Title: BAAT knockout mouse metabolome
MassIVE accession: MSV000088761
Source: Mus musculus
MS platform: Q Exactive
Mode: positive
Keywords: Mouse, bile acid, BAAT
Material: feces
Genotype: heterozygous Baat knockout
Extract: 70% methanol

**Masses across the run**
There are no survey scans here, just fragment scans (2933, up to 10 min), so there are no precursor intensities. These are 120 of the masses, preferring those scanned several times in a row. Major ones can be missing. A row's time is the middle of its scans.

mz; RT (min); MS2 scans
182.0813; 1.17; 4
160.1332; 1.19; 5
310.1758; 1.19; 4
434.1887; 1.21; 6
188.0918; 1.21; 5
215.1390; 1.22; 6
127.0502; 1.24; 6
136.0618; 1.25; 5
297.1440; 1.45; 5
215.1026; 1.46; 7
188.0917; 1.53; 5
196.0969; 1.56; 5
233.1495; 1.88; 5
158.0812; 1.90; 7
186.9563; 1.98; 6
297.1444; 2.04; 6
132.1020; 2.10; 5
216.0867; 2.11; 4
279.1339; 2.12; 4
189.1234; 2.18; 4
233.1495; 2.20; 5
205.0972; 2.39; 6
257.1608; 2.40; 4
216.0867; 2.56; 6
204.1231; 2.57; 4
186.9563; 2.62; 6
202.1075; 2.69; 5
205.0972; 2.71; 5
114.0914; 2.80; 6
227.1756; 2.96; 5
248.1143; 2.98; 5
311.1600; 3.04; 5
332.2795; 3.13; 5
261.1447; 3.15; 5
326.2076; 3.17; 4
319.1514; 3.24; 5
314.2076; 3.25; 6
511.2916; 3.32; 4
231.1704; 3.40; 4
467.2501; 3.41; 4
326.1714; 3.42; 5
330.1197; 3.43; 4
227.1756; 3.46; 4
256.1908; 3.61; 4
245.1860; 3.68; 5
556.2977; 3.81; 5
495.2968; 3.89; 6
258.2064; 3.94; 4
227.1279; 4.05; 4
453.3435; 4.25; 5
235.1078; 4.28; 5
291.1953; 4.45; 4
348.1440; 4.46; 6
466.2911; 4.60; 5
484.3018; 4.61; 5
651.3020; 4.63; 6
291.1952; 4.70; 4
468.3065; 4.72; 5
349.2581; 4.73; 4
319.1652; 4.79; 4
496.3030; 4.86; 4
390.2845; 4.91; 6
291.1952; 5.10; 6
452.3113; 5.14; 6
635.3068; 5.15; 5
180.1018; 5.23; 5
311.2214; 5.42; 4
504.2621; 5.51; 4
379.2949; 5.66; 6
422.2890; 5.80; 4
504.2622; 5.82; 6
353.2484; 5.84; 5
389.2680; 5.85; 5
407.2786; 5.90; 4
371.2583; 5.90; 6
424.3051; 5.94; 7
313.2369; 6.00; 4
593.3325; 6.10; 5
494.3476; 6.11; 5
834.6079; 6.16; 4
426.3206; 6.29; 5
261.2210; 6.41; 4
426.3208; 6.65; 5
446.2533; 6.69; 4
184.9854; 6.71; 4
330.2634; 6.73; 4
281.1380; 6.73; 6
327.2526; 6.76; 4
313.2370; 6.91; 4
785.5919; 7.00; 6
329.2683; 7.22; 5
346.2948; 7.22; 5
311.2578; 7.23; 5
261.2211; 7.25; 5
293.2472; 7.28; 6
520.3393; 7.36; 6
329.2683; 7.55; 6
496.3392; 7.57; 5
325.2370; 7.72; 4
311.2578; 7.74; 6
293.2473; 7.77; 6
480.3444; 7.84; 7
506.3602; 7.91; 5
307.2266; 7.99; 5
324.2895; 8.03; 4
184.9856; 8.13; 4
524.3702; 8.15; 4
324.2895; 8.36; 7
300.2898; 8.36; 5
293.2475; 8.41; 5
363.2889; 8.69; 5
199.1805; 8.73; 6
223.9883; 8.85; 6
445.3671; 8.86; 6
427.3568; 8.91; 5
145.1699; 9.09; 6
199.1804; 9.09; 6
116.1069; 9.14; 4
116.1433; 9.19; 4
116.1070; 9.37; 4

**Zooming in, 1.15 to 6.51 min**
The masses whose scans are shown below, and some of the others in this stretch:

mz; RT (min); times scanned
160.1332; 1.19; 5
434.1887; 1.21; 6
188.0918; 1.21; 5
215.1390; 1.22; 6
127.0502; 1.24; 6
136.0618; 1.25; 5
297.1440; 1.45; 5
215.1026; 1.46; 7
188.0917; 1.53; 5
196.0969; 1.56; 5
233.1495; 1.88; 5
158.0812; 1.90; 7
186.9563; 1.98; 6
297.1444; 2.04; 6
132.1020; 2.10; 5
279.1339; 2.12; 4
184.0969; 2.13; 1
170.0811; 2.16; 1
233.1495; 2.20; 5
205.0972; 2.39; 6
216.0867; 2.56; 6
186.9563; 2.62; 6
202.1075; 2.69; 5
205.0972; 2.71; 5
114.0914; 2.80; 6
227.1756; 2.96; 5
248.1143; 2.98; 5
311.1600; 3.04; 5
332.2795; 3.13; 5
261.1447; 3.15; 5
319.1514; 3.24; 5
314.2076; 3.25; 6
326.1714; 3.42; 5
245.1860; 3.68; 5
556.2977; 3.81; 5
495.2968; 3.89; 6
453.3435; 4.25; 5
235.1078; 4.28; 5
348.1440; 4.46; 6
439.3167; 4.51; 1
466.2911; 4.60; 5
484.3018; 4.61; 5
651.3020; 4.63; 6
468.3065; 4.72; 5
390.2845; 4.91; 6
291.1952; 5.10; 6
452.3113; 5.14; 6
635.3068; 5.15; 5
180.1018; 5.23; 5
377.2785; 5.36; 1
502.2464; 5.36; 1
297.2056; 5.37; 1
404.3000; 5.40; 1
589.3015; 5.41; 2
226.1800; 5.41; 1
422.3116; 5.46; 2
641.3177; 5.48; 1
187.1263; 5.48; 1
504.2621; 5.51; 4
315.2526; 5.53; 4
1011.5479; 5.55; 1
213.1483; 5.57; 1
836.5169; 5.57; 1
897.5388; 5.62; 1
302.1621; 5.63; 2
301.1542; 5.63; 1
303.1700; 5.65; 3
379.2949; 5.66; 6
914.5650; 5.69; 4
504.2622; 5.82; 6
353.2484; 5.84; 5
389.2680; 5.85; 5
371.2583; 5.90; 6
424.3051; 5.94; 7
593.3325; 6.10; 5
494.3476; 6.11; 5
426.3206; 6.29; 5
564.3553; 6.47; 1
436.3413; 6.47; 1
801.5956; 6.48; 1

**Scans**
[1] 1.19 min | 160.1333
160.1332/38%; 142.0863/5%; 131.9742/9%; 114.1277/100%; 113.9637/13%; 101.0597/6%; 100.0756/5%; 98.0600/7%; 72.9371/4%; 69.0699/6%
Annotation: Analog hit: N-Methylisoleucine | CCC(C)C(NC)C(=O)O | [M+H]+ | delta +14.0157 | +CH2. Likely C8H17NO2, observed as [M+H]+. Treat the relationship as a lead only.
Peak assignments: 69.0699: C5H9+ (loss of C3H9NO2); 114.1277: C7H16N+ (loss of CH2O2); 160.1332: C8H18NO2+ precursor

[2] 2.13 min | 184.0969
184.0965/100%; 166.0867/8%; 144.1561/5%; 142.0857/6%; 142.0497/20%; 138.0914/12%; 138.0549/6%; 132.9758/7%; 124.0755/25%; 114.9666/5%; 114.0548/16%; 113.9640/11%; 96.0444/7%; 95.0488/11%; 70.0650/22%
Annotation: Composition C9H14NO3+; not identified further. Possibly formed in the source.
Peak assignments: 70.0650: C4H8N+ (loss of C5H6O3); 95.0488: C6H7O+ (loss of C3H7NO2); 96.0444: C5H6NO+ (loss of C4H8O2); 114.0548: C5H8NO2+ (loss of C4H6O); 124.0755: C7H10NO+ (loss of C2H4O2); 138.0549: C7H8NO2+ (loss of C2H6O); 138.0914: C8H12NO+ (loss of CH2O2); 142.0497: C6H8NO3+ (loss of C3H6); 142.0857: C7H12NO2+ (loss of C2H2O); 166.0867: C9H12NO2+ (loss of H2O); 184.0965: C9H14NO3+ precursor

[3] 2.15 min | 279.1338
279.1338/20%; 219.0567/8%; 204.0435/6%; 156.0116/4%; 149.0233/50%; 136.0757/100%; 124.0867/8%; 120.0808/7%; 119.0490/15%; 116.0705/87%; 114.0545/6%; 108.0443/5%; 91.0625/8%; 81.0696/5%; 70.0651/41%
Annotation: [M+H]+ of C14H18N2O4. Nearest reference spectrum tyrosyl-proline, C(=O)(O)C1CCCN1C(=O)C(N)Cc1ccc(O)cc1; the fit is partial, so an isomer is as likely. Belongs to Organic acids and derivatives > Carboxylic acids and derivatives.
Peak assignments: 70.0651: C4H8N+; 114.0545: C5H8NO2+ (loss of C9H11NO2); 116.0705: C5H10NO2+ (loss of C9H9NO2); 119.0490: C8H7O+ (loss of C6H12N2O3); 136.0757: C8H10NO+ (loss of C6H9NO3); 149.0233: C8H5O3+ (loss of C6H14N2O); 279.1338: C14H19N2O4+ precursor

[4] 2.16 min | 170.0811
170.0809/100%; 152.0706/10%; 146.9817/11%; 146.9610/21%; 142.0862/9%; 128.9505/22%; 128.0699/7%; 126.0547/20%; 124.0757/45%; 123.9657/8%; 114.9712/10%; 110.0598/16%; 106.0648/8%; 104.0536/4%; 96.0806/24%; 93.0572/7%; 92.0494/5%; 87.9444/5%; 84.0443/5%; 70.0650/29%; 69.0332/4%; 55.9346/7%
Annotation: Composition C8H12NO3+; not identified further. Possibly formed in the source.
Peak assignments: 69.0332: C4H5O+ (loss of C4H7NO2); 70.0650: C4H8N+ (loss of C4H4O3); 84.0443: C4H6NO+ (loss of C4H6O2); 92.0494: C6H6N+ (loss of C2H6O3); 93.0572: C6H7N+•; 96.0806: C6H10N+ (loss of C2H2O3); 106.0648: C7H8N+ (loss of CH2O2 + H2O); 110.0598: C6H8NO+ (loss of C2H4O2); 124.0757: C7H10NO+ (loss of CH2O2); 126.0547: C6H8NO2+ (loss of C2H4O); 128.0699: C6H10NO2+ (loss of C2H2O); 142.0862: C7H12NO2+ (loss of CO); 152.0706: C8H10NO2+ (loss of H2O); 170.0809: C8H12NO3+ precursor

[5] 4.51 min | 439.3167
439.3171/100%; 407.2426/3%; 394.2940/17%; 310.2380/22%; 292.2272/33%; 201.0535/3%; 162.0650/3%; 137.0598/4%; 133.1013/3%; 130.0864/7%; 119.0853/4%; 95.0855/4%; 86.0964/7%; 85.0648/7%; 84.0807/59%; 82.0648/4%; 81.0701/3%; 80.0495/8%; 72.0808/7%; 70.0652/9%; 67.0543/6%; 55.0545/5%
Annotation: Tentative composition C24H43N2O5+.
Peak assignments: 55.0545: C4H7+; 67.0543: C5H7+; 70.0652: C4H8N+; 72.0808: C4H10N+; 80.0495: C5H6N+; 81.0701: C6H9+; 82.0648: C5H8N+; 84.0807: C5H10N+; 85.0648: C5H9O+; 86.0964: C5H12N+; 95.0855: C7H11+; 119.0853: C9H11+; 130.0864: C6H12NO2+; 133.1013: C10H13+; 137.0598: C8H9O2+; 201.0535: C12H9O3+; 292.2272: C18H30NO2+ (loss of C6H13NO3); 310.2380: C18H32NO3+ (loss of C6H11NO2); 394.2940: C23H40NO4+ (loss of CH3NO); 439.3171: C24H43N2O5+ precursor

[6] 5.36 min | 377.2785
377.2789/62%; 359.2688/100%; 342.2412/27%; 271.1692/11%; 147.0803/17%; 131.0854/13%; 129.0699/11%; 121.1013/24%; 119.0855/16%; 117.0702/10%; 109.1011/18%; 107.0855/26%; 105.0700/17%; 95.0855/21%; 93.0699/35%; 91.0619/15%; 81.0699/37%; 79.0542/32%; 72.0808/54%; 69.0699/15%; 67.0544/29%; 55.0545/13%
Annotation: C22H37N2O3+; most likely C22H36N2O3 as [M+H]+. No structure assigned.
Peak assignments: 55.0545: C4H7+; 67.0544: C5H7+; 69.0699: C5H9+; 72.0808: C4H10N+; 79.0542: C6H7+; 81.0699: C6H9+; 93.0699: C7H9+; 95.0855: C7H11+; 105.0700: C8H9+; 107.0855: C8H11+; 109.1011: C8H13+; 117.0702: C9H9+; 119.0855: C9H11+; 121.1013: C9H13+; 129.0699: C10H9+; 131.0854: C10H11+; 147.0803: C10H11O+; 342.2412: C22H32NO2+ (loss of H2O + NH3); 359.2688: C22H35N2O2+ (loss of H2O); 377.2789: C22H37N2O3+ precursor

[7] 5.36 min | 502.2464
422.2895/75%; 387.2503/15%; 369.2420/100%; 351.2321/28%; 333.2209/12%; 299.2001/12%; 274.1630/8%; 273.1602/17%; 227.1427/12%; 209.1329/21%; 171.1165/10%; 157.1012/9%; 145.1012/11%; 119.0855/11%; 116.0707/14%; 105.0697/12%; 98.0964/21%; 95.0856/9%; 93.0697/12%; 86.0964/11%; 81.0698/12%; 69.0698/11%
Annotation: Neutral losses: SO3 to 422.2895. Fragments with one fitting formula: 171.1165 C13H15+, 157.1012 C12H13+, 145.1012 C11H13+, 119.0855 C9H11+, 116.0707 C5H10NO2+, 105.0697 C8H9+, 98.0964 C6H12N+, 95.0856 C7H11+, 93.0697 C7H9+, 86.0964 C5H12N+, 81.0698 C6H9+, 69.0698 C5H9+. Formula: undetermined. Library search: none.

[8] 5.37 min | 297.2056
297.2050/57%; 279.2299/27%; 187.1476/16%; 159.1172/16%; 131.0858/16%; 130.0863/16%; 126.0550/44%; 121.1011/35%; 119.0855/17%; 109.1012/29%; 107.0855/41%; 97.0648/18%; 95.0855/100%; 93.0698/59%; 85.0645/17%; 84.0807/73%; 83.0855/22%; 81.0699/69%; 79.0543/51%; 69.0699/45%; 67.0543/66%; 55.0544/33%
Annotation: Fragments with one fitting formula: 121.1011 C9H13+, 119.0855 C9H11+, 109.1012 C8H13+, 107.0855 C8H11+, 97.0648 C6H9O+, 95.0855 C7H11+, 93.0698 C7H9+, 85.0645 C5H9O+, 84.0807 C5H10N+, 83.0855 C6H11+, 81.0699 C6H9+, 79.0543 C6H7+, 69.0699 C5H9+, 67.0543 C5H7+, 55.0544 C4H7+. Often a marker: 84.0807 (lysine or pipecolate immonium); isomers are possible. Formula: undetermined. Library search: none.

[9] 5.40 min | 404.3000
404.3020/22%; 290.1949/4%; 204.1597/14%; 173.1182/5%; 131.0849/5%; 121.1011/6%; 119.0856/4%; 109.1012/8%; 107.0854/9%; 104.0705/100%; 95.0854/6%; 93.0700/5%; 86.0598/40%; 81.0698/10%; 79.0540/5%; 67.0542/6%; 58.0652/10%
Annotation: Tentative composition C21H42NO6+. This scan alone may not settle the call.
Peak assignments: 58.0652: C3H8N+; 67.0542: C5H7+; 79.0540: C6H7+; 81.0698: C6H9+; 86.0598: C4H8NO+; 93.0700: C7H9+; 95.0854: C7H11+; 104.0705: C4H10NO2+; 107.0854: C8H11+; 109.1012: C8H13+; 119.0856: C9H11+; 121.1011: C9H13+; 131.0849: C10H11+; 204.1597: C10H22NO3+; 290.1949: C14H28NO5+ (loss of C7H14O); 404.3020: C21H42NO6+ precursor

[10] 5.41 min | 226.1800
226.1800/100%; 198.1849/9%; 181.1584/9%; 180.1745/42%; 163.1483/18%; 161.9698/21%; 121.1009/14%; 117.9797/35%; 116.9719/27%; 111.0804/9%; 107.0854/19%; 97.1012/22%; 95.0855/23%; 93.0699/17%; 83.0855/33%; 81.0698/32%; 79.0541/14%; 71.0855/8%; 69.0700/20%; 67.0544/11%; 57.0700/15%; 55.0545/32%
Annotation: Tentative composition C13H24NO2+.
Candidates for C13H25NO3 [M+H-H2O]+, with the chance of each: 0.11 13-amino-13-oxotridecanoic acid, NC(=O)CCCCCCCCCCCC(=O)O (in silico); 0.89 none of these
Peak assignments: 55.0545: C4H7+ (loss of C9H17NO2); 57.0700: C4H9+ (loss of C9H15NO2); 67.0544: C5H7+ (loss of C8H17NO2); 69.0700: C5H9+ (loss of C8H15NO2); 71.0855: C5H11+ (loss of C8H13NO2); 79.0541: C6H7+ (loss of C7H17NO2); 81.0698: C6H9+ (loss of C7H15NO2); 83.0855: C6H11+ (loss of C7H13NO2); 93.0699: C7H9+ (loss of C6H15NO2); 95.0855: C7H11+ (loss of C6H13NO2); 97.1012: C7H13+ (loss of C6H11NO2); 107.0854: C8H11+ (loss of C5H13NO2); 111.0804: C7H11O+ (loss of C6H13NO); 121.1009: C9H13+ (loss of C4H11NO2); 163.1483: C12H19+ (loss of CH5NO2); 180.1745: C12H22N+ (loss of CH2O2); 181.1584: C12H21O+ (loss of CH3NO); 198.1849: C12H24NO+ (loss of CO); 226.1800: C13H24NO2+ precursor

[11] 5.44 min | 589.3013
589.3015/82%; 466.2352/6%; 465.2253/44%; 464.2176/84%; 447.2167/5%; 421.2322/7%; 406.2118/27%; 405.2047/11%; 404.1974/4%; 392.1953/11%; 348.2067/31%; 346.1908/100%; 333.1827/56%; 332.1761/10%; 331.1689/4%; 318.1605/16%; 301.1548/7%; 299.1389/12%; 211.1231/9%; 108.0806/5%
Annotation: C33H41N4O6+; most likely C33H40N4O6 as [M+H]+. No structure assigned. Class: Tetrapyrroles and derivatives.
Candidates for C33H40N4O6 [M+H]+, with the chance of each: 0.10 CC=C1C(=CC2=NC(=Cc3[nH]c(CC4NC(=O)C(CC)=C4C)c(C)c3CCC(=O)O)C(CCC(=O)O)=C2C)NC(=O)C1C (in silico); 0.90 none of these
Peak assignments: 108.0806: C7H10N+; 211.1231: C14H15N2+; 299.1389: C17H19N2O3+; 301.1548: C17H21N2O3+; 318.1605: C20H20N3O+; 331.1689: C23H23O2+; 332.1761: C21H22N3O+; 333.1827: C21H23N3O+•; 346.1908: C22H24N3O+; 348.2067: C22H26N3O+; 392.1953: C23H26N3O3+ (loss of C10H15NO3); 404.1974: C24H26N3O3+ (loss of C9H15NO3); 405.2047: C26H29O4+ (loss of C7H12N4O2); 406.2118: C24H28N3O3+ (loss of C9H13NO3); 421.2322: C22H33N2O6+ (loss of C11H8N2); 447.2167: C28H31O5+ (loss of C5H10N4O); 464.2176: C26H30N3O5+ (loss of C7H11NO); 589.3015: C33H41N4O6+ precursor

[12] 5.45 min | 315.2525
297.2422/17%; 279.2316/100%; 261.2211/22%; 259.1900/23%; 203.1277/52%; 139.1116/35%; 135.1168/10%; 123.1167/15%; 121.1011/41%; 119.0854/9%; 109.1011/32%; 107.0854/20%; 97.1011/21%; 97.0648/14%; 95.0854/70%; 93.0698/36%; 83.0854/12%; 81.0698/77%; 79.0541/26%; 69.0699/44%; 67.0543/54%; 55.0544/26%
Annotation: Tentatively the lipid FA 18:1;O2 (C18H34O4, [M+H]+).
Peak assignments: 55.0544: C4H7+; 67.0543: C5H7+; 69.0699: C5H9+; 79.0541: C6H7+; 81.0698: C6H9+; 83.0854: C6H11+; 93.0698: C7H9+; 95.0854: C7H11+; 97.0648: C6H9O+; 97.1011: C7H13+; 107.0854: C8H11+; 109.1011: C8H13+; 119.0854: C9H11+; 121.1011: C9H13+; 123.1167: C9H15+ (loss of C9H20O4); 135.1168: C10H15+; 139.1116: C9H15O+ (loss of C9H20O3); 203.1277: C10H19O4+ (loss of C8H16); 259.1900: C14H27O4+ (loss of C4H8); 261.2211: C18H29O+ (loss of 3 H2O); 279.2316: C18H31O2+ (loss of 2 H2O); 297.2422: C18H33O3+ (loss of H2O)

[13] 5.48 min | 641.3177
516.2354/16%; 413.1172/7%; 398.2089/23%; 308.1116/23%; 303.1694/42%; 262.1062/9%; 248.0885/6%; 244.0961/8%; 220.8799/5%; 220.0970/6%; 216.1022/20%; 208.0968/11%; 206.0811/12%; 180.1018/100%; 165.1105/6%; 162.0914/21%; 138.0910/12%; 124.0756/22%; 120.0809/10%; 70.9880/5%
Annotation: Fragments with one fitting formula: 138.0910 C8H12NO+, 124.0756 C7H10NO+, 120.0809 C8H10N+. Formula: undetermined. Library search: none.

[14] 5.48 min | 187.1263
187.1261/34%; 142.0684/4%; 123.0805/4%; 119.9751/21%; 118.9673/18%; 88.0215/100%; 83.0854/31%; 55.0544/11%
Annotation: Likely 3-cyclohexyl-1,1-dimethylthiourea, CN(C)C(=S)NC1CCCCC1 (C9H18N2S, [M+H]+). Class: Thioureas.
Candidates for C9H18N2S [M+H]+, with the chance of each: 0.73 3-cyclohexyl-1,1-dimethylthiourea, CN(C)C(=S)NC1CCCCC1; 0.27 none of these
Peak assignments: 55.0544: C4H7+ (loss of C5H12N2S); 83.0854: C6H11+ (piece *C1CCCCC1); 88.0215: C3H6NS+ (loss of C6H13N); 142.0684: C7H12NS+ (loss of C2H7N); 187.1261: C9H19N2S+ precursor

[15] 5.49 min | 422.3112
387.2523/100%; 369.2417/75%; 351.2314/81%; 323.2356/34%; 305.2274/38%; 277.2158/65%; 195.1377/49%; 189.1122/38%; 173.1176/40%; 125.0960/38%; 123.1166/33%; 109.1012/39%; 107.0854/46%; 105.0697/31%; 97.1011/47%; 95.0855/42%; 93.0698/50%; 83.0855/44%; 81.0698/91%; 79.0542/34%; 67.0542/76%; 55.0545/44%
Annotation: Composition C21H44NO7+; not identified further. Class: Fatty Acyls. This scan alone may not settle the call.
Peak assignments: 55.0545: C4H7+; 67.0542: C5H7+; 79.0542: C6H7+; 81.0698: C6H9+; 83.0855: C6H11+; 93.0698: C7H9+; 95.0855: C7H11+; 97.1011: C7H13+; 105.0697: C8H9+; 107.0854: C8H11+; 109.1012: C8H13+; 123.1166: C9H15+; 125.0960: C8H13O+; 173.1176: C9H17O3+; 189.1122: C9H17O4+; 195.1377: C12H19O2+; 277.2158: C18H29O2+

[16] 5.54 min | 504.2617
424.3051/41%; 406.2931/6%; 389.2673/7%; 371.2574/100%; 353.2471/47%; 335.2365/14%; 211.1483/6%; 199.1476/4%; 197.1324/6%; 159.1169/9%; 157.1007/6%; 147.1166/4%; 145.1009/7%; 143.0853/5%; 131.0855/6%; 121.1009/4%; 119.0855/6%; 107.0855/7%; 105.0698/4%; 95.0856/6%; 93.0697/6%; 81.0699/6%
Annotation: Tentative composition C24H42NO8S+.

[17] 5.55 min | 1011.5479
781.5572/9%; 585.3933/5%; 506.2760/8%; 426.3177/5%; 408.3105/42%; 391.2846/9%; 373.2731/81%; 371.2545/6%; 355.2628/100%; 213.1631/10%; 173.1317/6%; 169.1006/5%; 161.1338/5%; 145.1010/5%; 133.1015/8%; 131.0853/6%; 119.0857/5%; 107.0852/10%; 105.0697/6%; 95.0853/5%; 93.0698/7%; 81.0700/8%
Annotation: Fragments with one fitting formula: 173.1317 C13H17+, 145.1010 C11H13+, 133.1015 C10H13+, 131.0853 C10H11+, 119.0857 C9H11+, 107.0852 C8H11+, 105.0697 C8H9+, 95.0853 C7H11+, 93.0698 C7H9+, 81.0700 C6H9+. Formula: undetermined. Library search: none.

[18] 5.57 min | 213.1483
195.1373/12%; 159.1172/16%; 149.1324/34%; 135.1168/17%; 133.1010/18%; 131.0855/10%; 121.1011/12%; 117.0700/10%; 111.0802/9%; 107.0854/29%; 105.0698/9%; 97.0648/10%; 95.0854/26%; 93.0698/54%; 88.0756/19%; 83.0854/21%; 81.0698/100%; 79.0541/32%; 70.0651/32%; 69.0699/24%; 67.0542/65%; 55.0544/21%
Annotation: Neutral losses: H2O to 195.1373, 3 H2O to 159.1172, CH2O2 + H2O to 149.1324. Fragments with one fitting formula: 149.1324 C11H17+, 135.1168 C10H15+, 121.1011 C9H13+, 111.0802 C7H11O+, 107.0854 C8H11+, 97.0648 C6H9O+, 95.0854 C7H11+, 93.0698 C7H9+, 83.0854 C6H11+, 81.0698 C6H9+, 79.0541 C6H7+, 69.0699 C5H9+, 67.0542 C5H7+, 55.0544 C4H7+. Formula: undetermined. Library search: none.

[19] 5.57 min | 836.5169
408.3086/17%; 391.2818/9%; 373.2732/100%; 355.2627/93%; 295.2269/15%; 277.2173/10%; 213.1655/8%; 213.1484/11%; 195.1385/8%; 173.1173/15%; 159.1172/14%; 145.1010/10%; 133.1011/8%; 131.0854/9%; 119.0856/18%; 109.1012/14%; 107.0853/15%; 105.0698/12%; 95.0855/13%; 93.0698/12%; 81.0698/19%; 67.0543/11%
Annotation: Fragments with one fitting formula: 173.1173 C9H17O3+, 159.1172 C12H15+, 145.1010 C11H13+, 133.1011 C10H13+, 131.0854 C10H11+, 119.0856 C9H11+, 109.1012 C8H13+, 107.0853 C8H11+, 105.0698 C8H9+, 95.0855 C7H11+, 93.0698 C7H9+, 81.0698 C6H9+, 67.0543 C5H7+. Formula: undetermined. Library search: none.

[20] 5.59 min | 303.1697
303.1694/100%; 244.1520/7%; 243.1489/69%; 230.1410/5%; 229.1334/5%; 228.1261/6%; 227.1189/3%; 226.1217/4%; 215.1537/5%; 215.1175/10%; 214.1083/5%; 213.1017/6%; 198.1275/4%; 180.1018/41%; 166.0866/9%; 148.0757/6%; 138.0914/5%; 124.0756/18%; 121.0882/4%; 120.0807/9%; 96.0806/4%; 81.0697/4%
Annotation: Tentatively CCC1=C(C)C(=O)NC1=Cc1[nH]c(C)c(CCC(=O)O)c1C or a related isomer (C17H22N2O3, [M+H]+).
Candidates for C17H22N2O3 [M+H]+, with the chance of each: 0.36 CCC1=C(C)C(=O)NC1=Cc1[nH]c(C)c(CCC(=O)O)c1C; 0.03 CCC1=C(CC)C(=Cc2[nH]cc(CCC(=O)O)c2C)NC1=O; 0.61 none of these
Peak assignments: 81.0697: C6H9+; 96.0806: C6H10N+; 120.0807: C8H10N+ (loss of C9H13NO3); 124.0756: C7H10NO+ (loss of C10H13NO2); 138.0914: C8H12NO+ (loss of C9H11NO2); 148.0757: C9H10NO+ (loss of C8H13NO2); 166.0866: C9H12NO2+ (loss of C8H11NO); 180.1018: C10H14NO2+ (loss of C7H9NO); 198.1275: C14H16N+ (loss of C3H7NO3); 213.1017: C13H13N2O+ (loss of C4H10O2); 215.1175: C13H15N2O+ (loss of C4H8O2); 215.1537: C14H19N2+ (loss of C3H4O3); 226.1217: C15H16NO+ (loss of C2H7NO2); 229.1334: C14H17N2O+ (loss of C3H6O2); 243.1489: C15H19N2O+ (loss of C2H4O2); 303.1694: C17H23N2O3+ precursor

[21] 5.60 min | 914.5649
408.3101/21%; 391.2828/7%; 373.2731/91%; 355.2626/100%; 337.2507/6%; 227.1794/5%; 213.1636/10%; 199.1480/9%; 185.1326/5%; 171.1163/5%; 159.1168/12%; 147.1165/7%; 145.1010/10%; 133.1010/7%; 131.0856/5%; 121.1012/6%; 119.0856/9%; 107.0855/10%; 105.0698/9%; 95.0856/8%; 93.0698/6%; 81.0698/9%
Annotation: Fragments with one fitting formula: 171.1163 C13H15+, 159.1168 C12H15+, 147.1165 C11H15+, 145.1010 C11H13+, 133.1010 C10H13+, 121.1012 C9H13+, 119.0856 C9H11+, 107.0855 C8H11+, 105.0698 C8H9+, 95.0856 C7H11+, 93.0698 C7H9+, 81.0698 C6H9+. Formula: undetermined. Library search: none.

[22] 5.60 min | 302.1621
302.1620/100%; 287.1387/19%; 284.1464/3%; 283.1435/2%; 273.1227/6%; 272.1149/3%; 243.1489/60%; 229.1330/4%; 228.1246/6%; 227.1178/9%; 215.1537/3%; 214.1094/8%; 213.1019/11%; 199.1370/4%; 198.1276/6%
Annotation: Formula: undetermined. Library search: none.

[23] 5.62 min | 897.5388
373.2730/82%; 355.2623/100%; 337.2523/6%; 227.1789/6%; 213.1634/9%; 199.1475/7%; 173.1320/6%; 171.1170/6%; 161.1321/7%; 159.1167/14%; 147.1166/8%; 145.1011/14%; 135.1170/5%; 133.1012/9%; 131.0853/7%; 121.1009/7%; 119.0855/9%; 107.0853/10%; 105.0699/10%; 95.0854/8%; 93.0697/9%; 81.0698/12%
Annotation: Fragments with one fitting formula: 173.1320 C13H17+, 171.1170 C13H15+, 161.1321 C12H17+, 159.1167 C12H15+, 147.1166 C11H15+, 145.1011 C11H13+, 135.1170 C10H15+, 133.1012 C10H13+, 131.0853 C10H11+, 121.1009 C9H13+, 119.0855 C9H11+, 107.0853 C8H11+, 105.0699 C8H9+, 95.0854 C7H11+, 93.0697 C7H9+, 81.0698 C6H9+. Formula: undetermined. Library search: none.

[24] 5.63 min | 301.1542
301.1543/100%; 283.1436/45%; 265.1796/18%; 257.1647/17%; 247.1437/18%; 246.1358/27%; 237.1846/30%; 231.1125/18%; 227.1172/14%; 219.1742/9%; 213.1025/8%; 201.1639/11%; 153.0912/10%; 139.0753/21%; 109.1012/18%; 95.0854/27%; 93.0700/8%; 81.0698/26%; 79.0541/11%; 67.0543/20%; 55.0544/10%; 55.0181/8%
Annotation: C17H21N2O3+; most likely C17H20N2O3 as [M+H]+. No structure assigned.
Candidates for C17H20N2O3 [M+H]+, with the chance of each: 0.17 C=CC1=C(C)C(=O)NC1=CC1=NC(C)C(CCC(=O)O)=C1C; 0.06 C=CC1=C(C)C(=Cc2[nH]c(C)c(CCC(=O)O)c2C)NC1=O; 0.77 none of these
Peak assignments: 55.0181: C3H3O+; 55.0544: C4H7+; 67.0543: C5H7+; 79.0541: C6H7+; 81.0698: C6H9+; 93.0700: C7H9+; 95.0854: C7H11+; 109.1012: C8H13+ (loss of C9H8N2O3); 139.0753: C8H11O2+ (loss of C9H10N2O); 153.0912: C9H13O2+ (loss of C8H8N2O); 201.1639: C15H21+ (loss of C2N2O3); 213.1025: C13H13N2O+ (loss of C4H8O2); 227.1172: C14H15N2O+ (loss of C3H6O2); 231.1125: C13H15N2O2+ (loss of C4H6O); 246.1358: C14H18N2O2+•; 247.1437: C14H19N2O2+ (loss of C3H2O); 257.1647: C16H21N2O+ (loss of CO2); 283.1436: C17H19N2O2+ (loss of H2O); 301.1543: C17H21N2O3+ precursor

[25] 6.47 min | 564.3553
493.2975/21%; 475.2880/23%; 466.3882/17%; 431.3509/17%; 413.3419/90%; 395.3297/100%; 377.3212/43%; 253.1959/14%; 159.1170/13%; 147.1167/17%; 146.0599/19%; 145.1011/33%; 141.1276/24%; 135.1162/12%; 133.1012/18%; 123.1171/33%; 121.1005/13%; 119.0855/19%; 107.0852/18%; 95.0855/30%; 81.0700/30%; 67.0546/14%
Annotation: C28H54NO8S+; most likely C28H50O8S as [M+NH4]+. No structure assigned. Class: Steroids and steroid derivatives.
Candidates for C28H50O8S [M+NH4]+, with the chance of each: 0.13 CC(CCC(C)(O)C(C)(C)OS(=O)(=O)O)C1CCC2C3C(O)CC4CC(O)CCC4(C)C3CC(O)C12C (in silico); 0.87 none of these
Peak assignments: 67.0546: C5H7+; 81.0700: C6H9+; 95.0855: C7H11+; 107.0852: C8H11+; 119.0855: C9H11+; 121.1005: C9H13+; 123.1171: C9H15+; 133.1012: C10H13+; 135.1162: C10H15+; 141.1276: C9H17O+; 145.1011: C11H13+; 147.1167: C11H15+; 159.1170: C12H15+; 253.1959: C19H25+; 466.3882: C28H52NO4+ (loss of H2O4S); 475.2880: C28H43O4S+; 493.2975: C28H45O5S+

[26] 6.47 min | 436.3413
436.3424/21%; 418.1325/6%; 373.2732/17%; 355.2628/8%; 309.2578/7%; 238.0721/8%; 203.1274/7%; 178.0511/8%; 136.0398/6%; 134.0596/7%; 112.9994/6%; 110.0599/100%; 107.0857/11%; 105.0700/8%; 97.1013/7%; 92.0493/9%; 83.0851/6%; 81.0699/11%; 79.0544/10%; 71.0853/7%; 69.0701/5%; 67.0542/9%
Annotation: Tentative composition C26H46NO4+.
Peak assignments: 67.0542: C5H7+; 69.0701: C5H9+; 71.0853: C5H11+; 79.0544: C6H7+; 81.0699: C6H9+; 83.0851: C6H11+; 92.0493: C6H6N+; 97.1013: C7H13+; 105.0700: C8H9+; 107.0857: C8H11+; 110.0599: C6H8NO+; 134.0596: C8H8NO+; 136.0398: C7H6NO2+; 203.1274: C10H19O4+; 309.2578: C23H33+; 355.2628: C24H35O2+; 373.2732: C24H37O3+; 436.3424: C26H46NO4+ precursor

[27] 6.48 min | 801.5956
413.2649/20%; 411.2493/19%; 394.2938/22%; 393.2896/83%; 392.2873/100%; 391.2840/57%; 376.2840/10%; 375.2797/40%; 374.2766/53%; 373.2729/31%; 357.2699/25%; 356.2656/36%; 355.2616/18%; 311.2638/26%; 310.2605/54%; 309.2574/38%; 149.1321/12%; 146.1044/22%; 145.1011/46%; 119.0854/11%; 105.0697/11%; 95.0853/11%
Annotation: Fragments with one fitting formula: 149.1321 C11H17+, 145.1011 C11H13+, 119.0854 C9H11+, 105.0697 C8H9+, 95.0853 C7H11+. Formula: undetermined. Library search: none.

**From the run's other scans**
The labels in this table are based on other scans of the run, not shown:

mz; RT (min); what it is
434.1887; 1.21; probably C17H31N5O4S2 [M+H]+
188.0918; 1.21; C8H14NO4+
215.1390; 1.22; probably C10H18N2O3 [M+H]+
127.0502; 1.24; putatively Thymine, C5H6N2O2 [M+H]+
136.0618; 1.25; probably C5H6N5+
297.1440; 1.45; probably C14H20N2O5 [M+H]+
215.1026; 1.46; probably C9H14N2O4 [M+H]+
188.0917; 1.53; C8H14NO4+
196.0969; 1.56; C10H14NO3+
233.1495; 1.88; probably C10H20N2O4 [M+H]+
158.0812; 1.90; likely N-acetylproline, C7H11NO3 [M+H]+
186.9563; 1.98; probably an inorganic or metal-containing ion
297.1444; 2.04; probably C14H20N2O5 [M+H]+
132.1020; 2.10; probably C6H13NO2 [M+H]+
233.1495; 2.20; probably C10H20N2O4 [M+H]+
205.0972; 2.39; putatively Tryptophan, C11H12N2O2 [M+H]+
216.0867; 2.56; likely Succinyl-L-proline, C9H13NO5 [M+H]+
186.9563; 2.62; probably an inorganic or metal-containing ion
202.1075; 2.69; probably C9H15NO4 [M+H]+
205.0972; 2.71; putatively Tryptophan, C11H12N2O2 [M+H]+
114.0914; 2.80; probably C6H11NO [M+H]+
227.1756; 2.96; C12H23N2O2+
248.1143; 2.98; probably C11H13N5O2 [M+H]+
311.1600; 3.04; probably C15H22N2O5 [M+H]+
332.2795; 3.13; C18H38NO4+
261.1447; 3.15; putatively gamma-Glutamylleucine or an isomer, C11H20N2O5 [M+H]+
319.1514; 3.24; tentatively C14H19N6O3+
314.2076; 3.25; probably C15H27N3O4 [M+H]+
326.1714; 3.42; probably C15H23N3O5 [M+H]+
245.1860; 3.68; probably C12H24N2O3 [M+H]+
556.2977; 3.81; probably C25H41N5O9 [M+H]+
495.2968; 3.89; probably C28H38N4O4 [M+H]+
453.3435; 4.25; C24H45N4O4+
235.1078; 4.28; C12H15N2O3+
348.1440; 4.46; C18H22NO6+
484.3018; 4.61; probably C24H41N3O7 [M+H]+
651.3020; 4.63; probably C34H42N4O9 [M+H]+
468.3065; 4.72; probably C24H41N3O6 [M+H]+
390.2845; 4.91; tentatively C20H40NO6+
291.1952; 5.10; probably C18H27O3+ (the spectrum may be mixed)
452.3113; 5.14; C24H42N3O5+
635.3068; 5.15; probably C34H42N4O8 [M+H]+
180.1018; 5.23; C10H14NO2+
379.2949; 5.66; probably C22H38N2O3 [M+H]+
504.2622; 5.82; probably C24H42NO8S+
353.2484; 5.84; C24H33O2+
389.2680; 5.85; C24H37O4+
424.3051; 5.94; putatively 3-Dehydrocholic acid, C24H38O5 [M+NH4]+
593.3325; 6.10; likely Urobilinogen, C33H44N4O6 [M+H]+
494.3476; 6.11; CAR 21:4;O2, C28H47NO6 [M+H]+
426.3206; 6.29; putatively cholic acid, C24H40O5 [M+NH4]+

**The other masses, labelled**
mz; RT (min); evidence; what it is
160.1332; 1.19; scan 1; probably C8H17NO2 [M+H]+
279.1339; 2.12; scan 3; tentatively tyrosyl-proline or an isomer, C14H18N2O4 [M+H]+
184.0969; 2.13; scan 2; C9H14NO3+
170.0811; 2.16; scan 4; C8H12NO3+
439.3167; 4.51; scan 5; tentatively C24H43N2O5+
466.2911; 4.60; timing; probably [M+H-H2O]+ of the molecule that gives 484.3018 (C24H41N3O7)
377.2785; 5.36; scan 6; probably C22H36N2O3 [M+H]+
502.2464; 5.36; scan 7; unassigned
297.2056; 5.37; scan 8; unassigned
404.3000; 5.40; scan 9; tentatively C21H42NO6+
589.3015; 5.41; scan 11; probably C33H40N4O6 [M+H]+
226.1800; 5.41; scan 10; tentatively C13H24NO2+
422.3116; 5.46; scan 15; probably C21H44NO7+
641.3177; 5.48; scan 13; unassigned
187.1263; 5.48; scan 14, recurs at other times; likely 3-cyclohexyl-1,1-dimethylthiourea, C9H18N2S [M+H]+ (perhaps background, or a peak's tail)
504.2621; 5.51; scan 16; tentatively C24H42NO8S+
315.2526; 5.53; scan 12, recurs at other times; tentatively FA 18:1;O2, C18H34O4 [M+H]+ (perhaps background, or a peak's tail)
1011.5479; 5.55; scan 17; unassigned
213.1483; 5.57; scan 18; unassigned
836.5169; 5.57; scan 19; unassigned
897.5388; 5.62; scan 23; unassigned
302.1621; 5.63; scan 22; unassigned
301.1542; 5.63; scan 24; probably C17H20N2O3 [M+H]+
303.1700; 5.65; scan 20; tentatively CCC1=C(C)C(=O)NC1=Cc1[nH]c(C)c(CCC(=O)O)c1C or an isomer, C17H22N2O3 [M+H]+
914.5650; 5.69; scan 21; unassigned
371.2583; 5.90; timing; probably [M+H-2H2O]+ of the molecule that gives 424.3051 (putatively 3-Dehydrocholic acid)
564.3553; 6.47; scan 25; probably C28H50O8S [M+NH4]+
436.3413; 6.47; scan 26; tentatively C26H46NO4+
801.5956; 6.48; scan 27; unassigned

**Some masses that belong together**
- At 4.61 min, 2 masses probably come from one molecule, C24H41N3O7: 484.3018 [M+H]+ and 466.2911 [M+H-H2O]+.
- At 5.94 min, 2 masses probably come from one molecule, putatively 3-Dehydrocholic acid (C24H38O5): 424.3051 [M+NH4]+ and 371.2583 [M+H-2H2O]+.